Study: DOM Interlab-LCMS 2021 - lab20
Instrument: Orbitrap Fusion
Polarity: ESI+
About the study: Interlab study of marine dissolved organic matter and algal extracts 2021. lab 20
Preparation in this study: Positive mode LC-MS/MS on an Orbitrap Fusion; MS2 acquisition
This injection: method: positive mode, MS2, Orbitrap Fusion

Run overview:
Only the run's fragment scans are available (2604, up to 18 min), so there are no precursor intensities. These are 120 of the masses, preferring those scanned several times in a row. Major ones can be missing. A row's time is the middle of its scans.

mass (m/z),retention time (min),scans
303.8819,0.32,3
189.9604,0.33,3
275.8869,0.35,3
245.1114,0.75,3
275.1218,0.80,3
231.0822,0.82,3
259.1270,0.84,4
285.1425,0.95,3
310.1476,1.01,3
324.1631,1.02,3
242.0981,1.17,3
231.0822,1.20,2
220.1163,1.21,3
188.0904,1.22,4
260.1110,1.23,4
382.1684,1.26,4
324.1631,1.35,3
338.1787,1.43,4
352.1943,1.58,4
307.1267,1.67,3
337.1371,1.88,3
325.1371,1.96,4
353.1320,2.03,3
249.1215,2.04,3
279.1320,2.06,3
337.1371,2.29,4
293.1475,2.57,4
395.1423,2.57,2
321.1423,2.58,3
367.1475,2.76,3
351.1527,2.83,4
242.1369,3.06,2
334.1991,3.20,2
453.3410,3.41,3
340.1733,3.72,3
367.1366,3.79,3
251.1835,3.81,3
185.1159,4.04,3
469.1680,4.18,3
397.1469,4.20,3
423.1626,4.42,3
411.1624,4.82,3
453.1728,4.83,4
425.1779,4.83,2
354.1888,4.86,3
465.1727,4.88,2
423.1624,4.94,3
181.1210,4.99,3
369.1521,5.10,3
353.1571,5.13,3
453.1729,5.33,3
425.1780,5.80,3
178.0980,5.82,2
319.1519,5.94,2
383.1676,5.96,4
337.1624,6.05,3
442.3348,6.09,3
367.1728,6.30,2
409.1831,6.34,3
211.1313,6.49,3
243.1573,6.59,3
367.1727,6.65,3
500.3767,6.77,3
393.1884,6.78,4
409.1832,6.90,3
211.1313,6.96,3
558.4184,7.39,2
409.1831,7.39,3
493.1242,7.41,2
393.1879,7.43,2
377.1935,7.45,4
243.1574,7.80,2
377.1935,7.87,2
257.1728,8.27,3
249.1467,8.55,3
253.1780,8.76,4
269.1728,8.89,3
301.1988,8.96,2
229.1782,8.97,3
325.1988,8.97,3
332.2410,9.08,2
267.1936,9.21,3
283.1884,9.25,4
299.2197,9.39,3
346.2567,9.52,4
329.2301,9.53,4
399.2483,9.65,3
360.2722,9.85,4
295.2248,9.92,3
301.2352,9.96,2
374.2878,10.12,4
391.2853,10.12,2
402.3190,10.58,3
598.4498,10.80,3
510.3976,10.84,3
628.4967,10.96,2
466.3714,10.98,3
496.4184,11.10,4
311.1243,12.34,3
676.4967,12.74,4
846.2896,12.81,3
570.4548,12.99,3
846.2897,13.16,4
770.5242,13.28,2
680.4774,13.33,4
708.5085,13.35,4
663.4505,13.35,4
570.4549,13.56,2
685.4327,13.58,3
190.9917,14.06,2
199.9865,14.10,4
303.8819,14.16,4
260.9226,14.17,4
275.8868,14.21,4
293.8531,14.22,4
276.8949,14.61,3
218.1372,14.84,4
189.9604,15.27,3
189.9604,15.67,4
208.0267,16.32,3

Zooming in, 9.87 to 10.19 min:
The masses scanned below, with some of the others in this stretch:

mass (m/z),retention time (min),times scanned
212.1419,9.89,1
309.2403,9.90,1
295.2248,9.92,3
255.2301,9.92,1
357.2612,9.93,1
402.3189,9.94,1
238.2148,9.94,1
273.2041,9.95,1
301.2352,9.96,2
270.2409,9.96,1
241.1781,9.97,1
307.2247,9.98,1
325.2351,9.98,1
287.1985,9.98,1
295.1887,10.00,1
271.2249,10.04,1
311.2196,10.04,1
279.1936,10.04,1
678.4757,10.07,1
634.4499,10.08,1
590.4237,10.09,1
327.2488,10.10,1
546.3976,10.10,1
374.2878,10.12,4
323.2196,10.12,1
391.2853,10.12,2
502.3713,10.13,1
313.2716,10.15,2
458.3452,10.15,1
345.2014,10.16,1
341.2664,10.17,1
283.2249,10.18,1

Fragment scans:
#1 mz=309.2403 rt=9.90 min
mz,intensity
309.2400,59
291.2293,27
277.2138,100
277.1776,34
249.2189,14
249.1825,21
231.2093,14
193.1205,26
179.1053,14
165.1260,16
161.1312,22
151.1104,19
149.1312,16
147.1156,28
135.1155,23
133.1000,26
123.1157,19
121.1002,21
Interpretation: Composition C19H33O3+; not identified further.
Peak assignments:
m/z 121.1002 C9H13+
m/z 123.1157 C9H15+
m/z 133.1000 C10H13+
m/z 135.1155 C10H15+
m/z 147.1156 C11H15+
m/z 149.1312 C11H17+
m/z 151.1104 C10H15O+
m/z 161.1312 C12H17+
m/z 165.1260 C11H17O+
m/z 179.1053 C11H15O2+
m/z 193.1205 C12H17O2+
m/z 231.2093 C17H27+
m/z 249.1825 C16H25O2+
m/z 249.2189 C17H29O+
m/z 277.2138 C18H29O2+
m/z 291.2293 C19H31O2+
m/z 309.2400 C19H33O3+ (precursor)

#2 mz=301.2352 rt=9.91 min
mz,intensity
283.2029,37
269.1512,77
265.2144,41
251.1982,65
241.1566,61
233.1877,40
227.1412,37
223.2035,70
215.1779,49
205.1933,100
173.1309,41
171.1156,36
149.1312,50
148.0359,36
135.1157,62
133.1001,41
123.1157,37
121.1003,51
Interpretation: Ion C17H33O4+, likely [M+H]+ of C17H32O4; structure open.
Peak assignments:
m/z 121.1003 C9H13+
m/z 123.1157 C9H15+
m/z 133.1001 C10H13+
m/z 135.1157 C10H15+
m/z 149.1312 C11H17+
m/z 205.1933 C15H25+
m/z 215.1779 C16H23+
m/z 223.2035 C15H27O+
m/z 233.1877 C16H25O+
m/z 251.1982 C16H27O2+
m/z 265.2144 C17H29O2+

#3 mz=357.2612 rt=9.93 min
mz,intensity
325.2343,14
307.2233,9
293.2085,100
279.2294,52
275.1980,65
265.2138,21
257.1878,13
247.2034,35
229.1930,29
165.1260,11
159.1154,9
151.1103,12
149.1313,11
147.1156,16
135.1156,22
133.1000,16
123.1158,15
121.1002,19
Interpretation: Ion C20H37O5+, likely [M+H]+ of C20H36O5; structure open.
Peak assignments:
m/z 121.1002 C9H13+
m/z 123.1158 C9H15+
m/z 133.1000 C10H13+
m/z 135.1156 C10H15+
m/z 147.1156 C11H15+
m/z 149.1313 C11H17+
m/z 151.1103 C10H15O+
m/z 159.1154 C12H15+
m/z 165.1260 C11H17O+
m/z 229.1930 C17H25+
m/z 247.2034 C17H27O+
m/z 257.1878 C18H25O+
m/z 265.2138 C17H29O2+
m/z 275.1980 C18H27O2+
m/z 279.2294 C18H31O2+
m/z 293.2085 C18H29O3+
m/z 307.2233 C19H31O3+
m/z 325.2343 C19H33O4+

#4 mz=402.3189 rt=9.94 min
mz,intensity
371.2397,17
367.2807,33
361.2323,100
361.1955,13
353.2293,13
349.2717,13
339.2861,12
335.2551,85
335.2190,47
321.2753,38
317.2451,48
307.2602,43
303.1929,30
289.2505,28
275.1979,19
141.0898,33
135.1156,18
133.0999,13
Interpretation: Ion C22H44NO5+, likely [M+NH4]+ of C22H40O5; structure open.
Peak assignments:
m/z 133.0999 C10H13+
m/z 135.1156 C10H15+
m/z 141.0898 C8H13O2+
m/z 289.2505 C20H33O+
m/z 307.2602 C20H35O2+
m/z 317.2451 C21H33O2+
m/z 321.2753 C21H37O2+
m/z 335.2551 C21H35O3+
m/z 339.2861 C21H39O3+
m/z 349.2717 C22H37O3+
m/z 367.2807 C22H39O4+

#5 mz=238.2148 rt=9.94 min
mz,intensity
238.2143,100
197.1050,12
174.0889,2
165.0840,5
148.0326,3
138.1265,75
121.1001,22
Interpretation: Composition C15H28NO+; not identified further.
Peak assignments:
m/z 121.1001 C9H13+
m/z 138.1265 C9H16N+
m/z 238.2143 C15H28NO+ (precursor)

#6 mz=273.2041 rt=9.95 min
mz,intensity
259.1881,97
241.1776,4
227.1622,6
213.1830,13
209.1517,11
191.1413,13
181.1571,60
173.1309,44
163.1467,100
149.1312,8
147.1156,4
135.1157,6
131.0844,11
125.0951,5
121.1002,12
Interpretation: Ion C15H29O4+, likely [M+H]+ of C15H28O4; structure open. Likely class: Fatty Acyls.
Peak assignments:
m/z 121.1002 C9H13+
m/z 125.0951 C8H13O+
m/z 131.0844 C10H11+
m/z 135.1157 C10H15+
m/z 147.1156 C11H15+
m/z 149.1312 C11H17+
m/z 163.1467 C12H19+
m/z 173.1309 C13H17+
m/z 181.1571 C12H21O+
m/z 191.1413 C13H19O+
m/z 209.1517 C13H21O2+
m/z 213.1830 C13H25O2+
m/z 227.1622 C13H23O3+
m/z 241.1776 C14H25O3+
m/z 259.1881 C14H27O4+
Chance of each structure for C15H28O4 [M+H]+:
Dimethyl brassylate, COC(=O)CCCCCCCCCCCC(=O)OC: 0.15
other: 0.85

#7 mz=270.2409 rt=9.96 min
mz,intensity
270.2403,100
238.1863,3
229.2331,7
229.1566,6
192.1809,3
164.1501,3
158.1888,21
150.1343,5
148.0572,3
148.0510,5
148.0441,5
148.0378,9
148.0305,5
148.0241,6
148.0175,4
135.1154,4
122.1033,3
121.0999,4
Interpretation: Composition C16H32NO2+; not identified further.

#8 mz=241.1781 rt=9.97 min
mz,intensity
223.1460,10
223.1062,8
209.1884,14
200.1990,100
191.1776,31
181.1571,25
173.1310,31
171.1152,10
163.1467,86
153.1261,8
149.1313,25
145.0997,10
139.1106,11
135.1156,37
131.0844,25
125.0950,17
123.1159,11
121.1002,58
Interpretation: Composition C14H25O3+; not identified further.
Peak assignments:
m/z 121.1002 C9H13+
m/z 123.1159 C9H15+
m/z 125.0950 C8H13O+
m/z 131.0844 C10H11+
m/z 135.1156 C10H15+
m/z 139.1106 C9H15O+
m/z 145.0997 C11H13+
m/z 149.1313 C11H17+
m/z 153.1261 C10H17O+
m/z 163.1467 C12H19+
m/z 171.1152 C13H15+
m/z 173.1310 C13H17+
m/z 181.1571 C12H21O+

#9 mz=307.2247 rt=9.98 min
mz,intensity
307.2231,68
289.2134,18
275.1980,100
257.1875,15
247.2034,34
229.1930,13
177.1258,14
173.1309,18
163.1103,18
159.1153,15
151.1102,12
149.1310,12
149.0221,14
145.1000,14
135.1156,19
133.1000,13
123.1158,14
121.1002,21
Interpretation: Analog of 8-[3-oxo-2-[(E)-pent-2-enyl]cyclopenten-1-yl]octanoic acid (CCC=CCC1=C(CCCCCCCC(=O)O)CCC1=O); mass difference +14.0157, +CH2. Formula C19H30O3, [M+H]+. The scaffold is a hypothesis.
Peak assignments:
m/z 121.1002 C9H13+
m/z 123.1158 C9H15+
m/z 133.1000 C10H13+
m/z 135.1156 C10H15+
m/z 145.1000 C11H13+
m/z 151.1102 C10H15O+
m/z 159.1153 C12H15+
m/z 163.1103 C11H15O+
m/z 173.1309 C13H17+
m/z 177.1258 C12H17O+
m/z 247.2034 C17H27O+
m/z 257.1875 C18H25O+
m/z 275.1980 C18H27O2+
m/z 289.2134 C19H29O2+
m/z 307.2231 C19H31O3+ (precursor)

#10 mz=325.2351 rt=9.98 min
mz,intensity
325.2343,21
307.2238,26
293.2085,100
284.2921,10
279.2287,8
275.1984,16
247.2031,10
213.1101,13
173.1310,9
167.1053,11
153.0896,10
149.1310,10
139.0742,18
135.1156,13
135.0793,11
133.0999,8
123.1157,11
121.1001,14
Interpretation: Composition C19H33O4+; not identified further.
Peak assignments:
m/z 121.1001 C9H13+
m/z 123.1157 C9H15+
m/z 133.0999 C10H13+
m/z 135.0793 C9H11O+
m/z 135.1156 C10H15+
m/z 139.0742 C8H11O2+
m/z 149.1310 C11H17+
m/z 153.0896 C9H13O2+
m/z 167.1053 C10H15O2+
m/z 173.1310 C13H17+
m/z 213.1101 C11H17O4+
m/z 247.2031 C17H27O+
m/z 275.1984 C18H27O2+
m/z 279.2287 C18H31O2+
m/z 293.2085 C18H29O3+
m/z 307.2238 C19H31O3+
m/z 325.2343 C19H33O4+ (precursor)

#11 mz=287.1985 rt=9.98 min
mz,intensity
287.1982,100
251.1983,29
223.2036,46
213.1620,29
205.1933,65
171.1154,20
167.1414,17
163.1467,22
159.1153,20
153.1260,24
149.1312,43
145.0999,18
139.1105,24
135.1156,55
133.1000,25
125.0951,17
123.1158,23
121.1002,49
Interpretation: Composition C19H27O2+; not identified further.
Peak assignments:
m/z 121.1002 C9H13+
m/z 123.1158 C9H15+
m/z 125.0951 C8H13O+
m/z 133.1000 C10H13+
m/z 135.1156 C10H15+
m/z 139.1105 C9H15O+
m/z 145.0999 C11H13+
m/z 149.1312 C11H17+
m/z 153.1260 C10H17O+
m/z 159.1153 C12H15+
m/z 163.1467 C12H19+
m/z 167.1414 C11H19O+
m/z 171.1154 C13H15+
m/z 205.1933 C15H25+
m/z 213.1620 C16H21+
m/z 287.1982 C19H27O2+ (precursor)

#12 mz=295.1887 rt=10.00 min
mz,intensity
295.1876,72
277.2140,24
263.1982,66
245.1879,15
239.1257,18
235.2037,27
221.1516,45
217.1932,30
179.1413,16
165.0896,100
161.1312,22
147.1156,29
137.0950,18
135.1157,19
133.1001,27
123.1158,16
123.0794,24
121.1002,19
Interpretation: Ion C17H27O4+, likely [M+H]+ of C17H26O4; structure open.
Peak assignments:
m/z 121.1002 C9H13+
m/z 123.0794 C8H11O+
m/z 123.1158 C9H15+
m/z 133.1001 C10H13+
m/z 135.1157 C10H15+
m/z 137.0950 C9H13O+
m/z 147.1156 C11H15+
m/z 161.1312 C12H17+
m/z 165.0896 C10H13O2+
m/z 179.1413 C12H19O+
m/z 217.1932 C16H25+
m/z 221.1516 C14H21O2+
m/z 239.1257 C13H19O4+
m/z 295.1876 C17H27O4+ (precursor)

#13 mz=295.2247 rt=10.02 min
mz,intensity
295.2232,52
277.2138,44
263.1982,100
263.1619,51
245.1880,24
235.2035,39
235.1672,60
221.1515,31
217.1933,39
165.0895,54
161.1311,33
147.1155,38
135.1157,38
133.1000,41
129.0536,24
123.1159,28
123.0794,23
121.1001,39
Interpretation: Composition C18H31O3+; not identified further.
Peak assignments:
m/z 121.1001 C9H13+
m/z 123.0794 C8H11O+
m/z 123.1159 C9H15+
m/z 129.0536 C6H9O3+
m/z 133.1000 C10H13+
m/z 135.1157 C10H15+
m/z 147.1155 C11H15+
m/z 161.1311 C12H17+
m/z 165.0895 C10H13O2+
m/z 217.1933 C16H25+
m/z 221.1515 C14H21O2+
m/z 235.1672 C15H23O2+
m/z 235.2035 C16H27O+
m/z 245.1880 C17H25O+
m/z 263.1982 C17H27O2+
m/z 277.2138 C18H29O2+
m/z 295.2232 C18H31O3+ (precursor)

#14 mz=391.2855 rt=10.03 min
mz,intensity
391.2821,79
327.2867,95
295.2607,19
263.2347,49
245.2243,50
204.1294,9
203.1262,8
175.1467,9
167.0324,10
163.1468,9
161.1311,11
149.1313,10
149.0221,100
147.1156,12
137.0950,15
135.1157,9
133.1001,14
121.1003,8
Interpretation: By mass alone: 163.1468 C12H19+, 161.1311 C12H17+, 149.1313 C11H17+, 147.1156 C11H15+, 137.0950 C9H13O+, 135.1157 C10H15+, 133.1001 C10H13+, 121.1003 C9H13+. Formula candidates: C21H43O4S+ 0.21.

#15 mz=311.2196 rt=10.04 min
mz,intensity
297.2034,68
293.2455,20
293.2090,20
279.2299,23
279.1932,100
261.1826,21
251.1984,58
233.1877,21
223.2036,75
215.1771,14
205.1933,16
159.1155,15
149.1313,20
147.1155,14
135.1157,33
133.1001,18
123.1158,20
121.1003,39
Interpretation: Composition C18H31O4+; not identified further.
Peak assignments:
m/z 121.1003 C9H13+
m/z 123.1158 C9H15+
m/z 133.1001 C10H13+
m/z 135.1157 C10H15+
m/z 147.1155 C11H15+
m/z 149.1313 C11H17+
m/z 159.1155 C12H15+
m/z 205.1933 C15H25+
m/z 215.1771 C16H23+
m/z 223.2036 C15H27O+
m/z 233.1877 C16H25O+
m/z 251.1984 C16H27O2+
m/z 261.1826 C17H25O2+
m/z 279.1932 C17H27O3+
m/z 293.2090 C18H29O3+
m/z 297.2034 C17H29O4+

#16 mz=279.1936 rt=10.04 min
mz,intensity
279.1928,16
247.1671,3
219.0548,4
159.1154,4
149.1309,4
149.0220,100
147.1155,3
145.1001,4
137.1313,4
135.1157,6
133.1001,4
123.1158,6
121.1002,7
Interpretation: Composition C17H27O3+; not identified further.

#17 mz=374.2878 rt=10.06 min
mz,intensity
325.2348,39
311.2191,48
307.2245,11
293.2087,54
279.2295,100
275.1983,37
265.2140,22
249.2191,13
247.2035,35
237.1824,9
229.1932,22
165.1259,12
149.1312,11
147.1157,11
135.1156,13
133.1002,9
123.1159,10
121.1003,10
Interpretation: Composition C20H40NO5+; not identified further.
Peak assignments:
m/z 121.1003 C9H13+
m/z 123.1159 C9H15+
m/z 133.1002 C10H13+
m/z 135.1156 C10H15+
m/z 147.1157 C11H15+
m/z 149.1312 C11H17+
m/z 165.1259 C11H17O+
m/z 229.1932 C17H25+
m/z 247.2035 C17H27O+
m/z 249.2191 C17H29O+
m/z 265.2140 C17H29O2+
m/z 275.1983 C18H27O2+
m/z 279.2295 C18H31O2+
m/z 293.2087 C18H29O3+
m/z 307.2245 C19H31O3+
m/z 311.2191 C18H31O4+
m/z 325.2348 C19H33O4+

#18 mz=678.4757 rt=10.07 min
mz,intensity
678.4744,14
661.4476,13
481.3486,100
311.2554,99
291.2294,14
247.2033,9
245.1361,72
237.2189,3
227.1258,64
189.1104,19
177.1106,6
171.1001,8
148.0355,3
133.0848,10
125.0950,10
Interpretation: Losses from the precursor: NH3 to 661.4476. By mass alone: 171.1001 C9H15O3+, 133.0848 C6H13O3+, 125.0950 C8H13O+.

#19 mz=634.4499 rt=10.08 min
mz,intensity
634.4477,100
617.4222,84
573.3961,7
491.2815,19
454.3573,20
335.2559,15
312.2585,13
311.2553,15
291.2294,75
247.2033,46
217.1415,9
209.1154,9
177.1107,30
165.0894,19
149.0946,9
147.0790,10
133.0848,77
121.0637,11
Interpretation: Tentatively Nonoxynol-9, CCCCCCCCCc1ccc(OCCOCCOCCOCCOCCOCCOCCOCCOCCO)cc1 (C33H60O10, [M+NH4]+). Likely class: Phenol ethers.
Peak assignments:
m/z 121.0637 C8H9O+
m/z 133.0848 C6H13O3+
m/z 147.0790 C10H11O+
m/z 149.0946 C10H13O+
m/z 165.0894 C10H13O2+
m/z 177.1107 C8H17O4+
m/z 209.1154 C12H17O3+
m/z 217.1415 C11H21O4+
m/z 247.2033 C17H27O+
m/z 291.2294 C19H31O2+
m/z 311.2553 C19H35O3+
m/z 335.2559 C21H35O3+
m/z 491.2815 C24H43O10+
m/z 573.3961 C31H57O9+
m/z 617.4222 C33H61O10+
m/z 634.4477 C33H64NO10+ (precursor)
Chance of each structure for C33H60O10 [M+NH4]+:
Nonoxynol-9, CCCCCCCCCc1ccc(OCCOCCOCCOCCOCCOCCOCCOCCOCCO)cc1: 0.51
CCC(C)CCC(CC)c1ccc(OCCOCCOCCOCCOCCOCCOCCOCCOCCO)cc1: 0.07
CCC(C)CC(C)(CC)c1ccc(OCCOCCOCCOCCOCCOCCOCCOCCOCCO)cc1: 0.06
CCCCCCC(C)(C)c1ccc(OCCOCCOCCOCCOCCOCCOCCOCCOCCO)cc1: 0.05
other: 0.31

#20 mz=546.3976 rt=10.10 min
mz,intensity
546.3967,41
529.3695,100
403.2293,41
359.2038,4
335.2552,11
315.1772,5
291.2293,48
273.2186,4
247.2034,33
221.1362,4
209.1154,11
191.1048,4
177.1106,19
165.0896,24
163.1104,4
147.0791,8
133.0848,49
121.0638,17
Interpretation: Ion C29H56NO8+, likely [M+NH4]+ of C29H52O8; structure open. Likely class: Benzene and substituted derivatives.
Peak assignments:
m/z 121.0638 C8H9O+
m/z 147.0791 C10H11O+
m/z 165.0896 C10H13O2+
m/z 209.1154 C12H17O3+
m/z 247.2034 C17H27O+
m/z 291.2293 C19H31O2+
m/z 315.1772 C16H27O6+
m/z 359.2038 C18H31O7+
m/z 403.2293 C20H35O8+
m/z 529.3695 C29H53O8+
m/z 546.3967 C29H56NO8+ (precursor)
Chance of each structure for C29H52O8 [M+NH4]+:
CCCCCCC(C)(C)c1ccc(OCCOCCOCCOCCOCCOCCOCCO)cc1: 0.31
CCCCCCCCCc1ccc(OCCOCCOCCOCCOCCOCCOCCO)cc1: 0.15
CCC(C)CCC(CC)c1ccc(OCCOCCOCCOCCOCCOCCOCCO)cc1: 0.05
CC(C)CCCCCCc1ccc(OCCOCCOCCOCCOCCOCCOCCO)cc1: 0.04
other: 0.45

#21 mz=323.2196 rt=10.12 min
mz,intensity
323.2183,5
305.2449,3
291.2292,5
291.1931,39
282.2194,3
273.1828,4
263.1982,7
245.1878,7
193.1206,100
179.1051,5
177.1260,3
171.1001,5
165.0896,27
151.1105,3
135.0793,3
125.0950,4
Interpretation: Ion C19H31O4+, likely [M+H]+ of C19H30O4; structure open.
Peak assignments:
m/z 165.0896 C10H13O2+
m/z 171.1001 C9H15O3+
m/z 179.1051 C11H15O2+
m/z 193.1206 C12H17O2+
m/z 245.1878 C17H25O+
m/z 263.1982 C17H27O2+
m/z 291.1931 C18H27O3+
m/z 323.2183 C19H31O4+ (precursor)

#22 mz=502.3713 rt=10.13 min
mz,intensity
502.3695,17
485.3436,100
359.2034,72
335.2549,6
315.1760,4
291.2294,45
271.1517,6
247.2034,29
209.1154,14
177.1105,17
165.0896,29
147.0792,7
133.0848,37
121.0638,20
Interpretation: Ion C27H52NO7+, likely [M+NH4]+ of C27H48O7; structure open. Likely class: Benzene and substituted derivatives.
Peak assignments:
m/z 121.0638 C8H9O+
m/z 147.0792 C10H11O+
m/z 165.0896 C10H13O2+
m/z 209.1154 C12H17O3+
m/z 247.2034 C17H27O+
m/z 271.1517 C14H23O5+
m/z 359.2034 C18H31O7+
m/z 485.3436 C27H49O7+
m/z 502.3695 C27H52NO7+ (precursor)
Chance of each structure for C27H48O7 [M+NH4]+:
CCCCCCC(C)(C)c1ccc(OCCOCCOCCOCCOCCOCCO)cc1: 0.13
CCCCCCCCCc1ccc(OCCOCCOCCOCCOCCOCCO)cc1: 0.12
other: 0.75

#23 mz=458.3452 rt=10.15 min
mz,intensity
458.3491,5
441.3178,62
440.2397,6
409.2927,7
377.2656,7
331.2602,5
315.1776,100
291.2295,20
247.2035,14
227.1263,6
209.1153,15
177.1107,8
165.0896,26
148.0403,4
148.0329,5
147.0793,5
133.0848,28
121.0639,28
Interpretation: Ion C25H48NO6+, likely [M+NH4]+ of C25H44O6; structure open. Likely class: Benzene and substituted derivatives.
Peak assignments:
m/z 121.0639 C8H9O+
m/z 147.0793 C10H11O+
m/z 165.0896 C10H13O2+
m/z 209.1153 C12H17O3+
m/z 227.1263 C12H19O4+
m/z 247.2035 C17H27O+
m/z 315.1776 C16H27O6+
m/z 331.2602 C22H35O2+
m/z 377.2656 C23H37O4+
m/z 441.3178 C25H45O6+
m/z 458.3491 C25H48NO6+ (precursor)
Chance of each structure for C25H44O6 [M+NH4]+:
CCCCCCC(C)(C)c1ccc(OCCOCCOCCOCCOCCO)cc1: 0.50
CCCCCCCCCc1ccc(OCCOCCOCCOCCOCCO)cc1: 0.06
CCC(C)CCC(CC)c1ccc(OCCOCCOCCOCCOCCO)cc1: 0.04
CCCCCC(C)(CC)c1ccc(OCCOCCOCCOCCOCCO)cc1: 0.04
other: 0.36

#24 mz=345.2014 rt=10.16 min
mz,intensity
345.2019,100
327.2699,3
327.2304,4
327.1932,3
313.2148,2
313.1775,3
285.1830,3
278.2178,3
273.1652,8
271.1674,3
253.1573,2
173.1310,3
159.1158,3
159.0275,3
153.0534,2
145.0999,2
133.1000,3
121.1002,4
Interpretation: Appears at about the same time as scan 21, and the two masses fit one molecule, C19H30O4, as [M+H]+ there and [M+Na]+ here. The ion is then C19H30NaO4+.
Peak assignments:
m/z 121.1002 C9H13+
m/z 133.1000 C10H13+
m/z 145.0999 C11H13+
m/z 153.0534 C8H9O3+
m/z 159.1158 C12H15+
m/z 173.1310 C13H17+
m/z 253.1573 C18H21O+
m/z 271.1674 C18H23O2+
m/z 285.1830 C19H25O2+
m/z 345.2019 C19H30NaO4+ (precursor)

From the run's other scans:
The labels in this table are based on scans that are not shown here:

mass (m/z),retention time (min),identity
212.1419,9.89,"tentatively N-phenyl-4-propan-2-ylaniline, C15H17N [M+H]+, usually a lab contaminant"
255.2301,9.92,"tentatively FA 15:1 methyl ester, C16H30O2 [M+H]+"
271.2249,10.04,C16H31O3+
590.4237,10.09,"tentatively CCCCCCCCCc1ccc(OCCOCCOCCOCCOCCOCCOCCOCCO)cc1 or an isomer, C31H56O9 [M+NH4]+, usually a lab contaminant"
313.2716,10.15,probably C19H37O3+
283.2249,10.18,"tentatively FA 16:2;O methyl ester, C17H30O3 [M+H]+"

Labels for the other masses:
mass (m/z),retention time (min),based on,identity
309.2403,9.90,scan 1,C19H33O3+
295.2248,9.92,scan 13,C18H31O3+
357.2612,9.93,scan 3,probably C20H36O5 [M+H]+
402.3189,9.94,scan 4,probably C22H40O5 [M+NH4]+
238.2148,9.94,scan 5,C15H28NO+
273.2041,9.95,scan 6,probably C15H28O4 [M+H]+
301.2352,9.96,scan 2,probably C17H32O4 [M+H]+
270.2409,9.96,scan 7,probably C16H32NO2+
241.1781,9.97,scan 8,C14H25O3+
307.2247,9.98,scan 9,probably C19H30O3 [M+H]+
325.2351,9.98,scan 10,C19H33O4+
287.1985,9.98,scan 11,C19H27O2+
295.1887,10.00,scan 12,probably C17H26O4 [M+H]+
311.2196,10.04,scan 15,C18H31O4+
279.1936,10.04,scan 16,probably C17H27O3+
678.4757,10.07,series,"likely a PEG-type polymer or detergent, in a series 44.026 Da apart in neutral mass"
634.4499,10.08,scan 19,"tentatively Nonoxynol-9, C33H60O10 [M+NH4]+, usually a lab contaminant"
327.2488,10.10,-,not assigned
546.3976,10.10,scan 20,"probably C29H52O8 [M+NH4]+, in a PEG-type series, so probably a contaminant"
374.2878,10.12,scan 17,C20H40NO5+
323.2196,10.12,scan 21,probably C19H30O4 [M+H]+
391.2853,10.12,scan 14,not assigned
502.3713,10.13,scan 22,"probably C27H48O7 [M+NH4]+, in a PEG-type series, so probably a contaminant"
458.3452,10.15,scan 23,"probably C25H44O6 [M+NH4]+, in a PEG-type series, so probably a contaminant"
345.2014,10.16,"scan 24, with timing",probably [M+Na]+ of the molecule that gives 323.2196 (C19H30O4)
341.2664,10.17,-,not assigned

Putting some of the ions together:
- At 10.12 min, 2 masses probably come from one molecule, C19H30O4: 323.2196 [M+H]+ and 345.2014 [M+Na]+.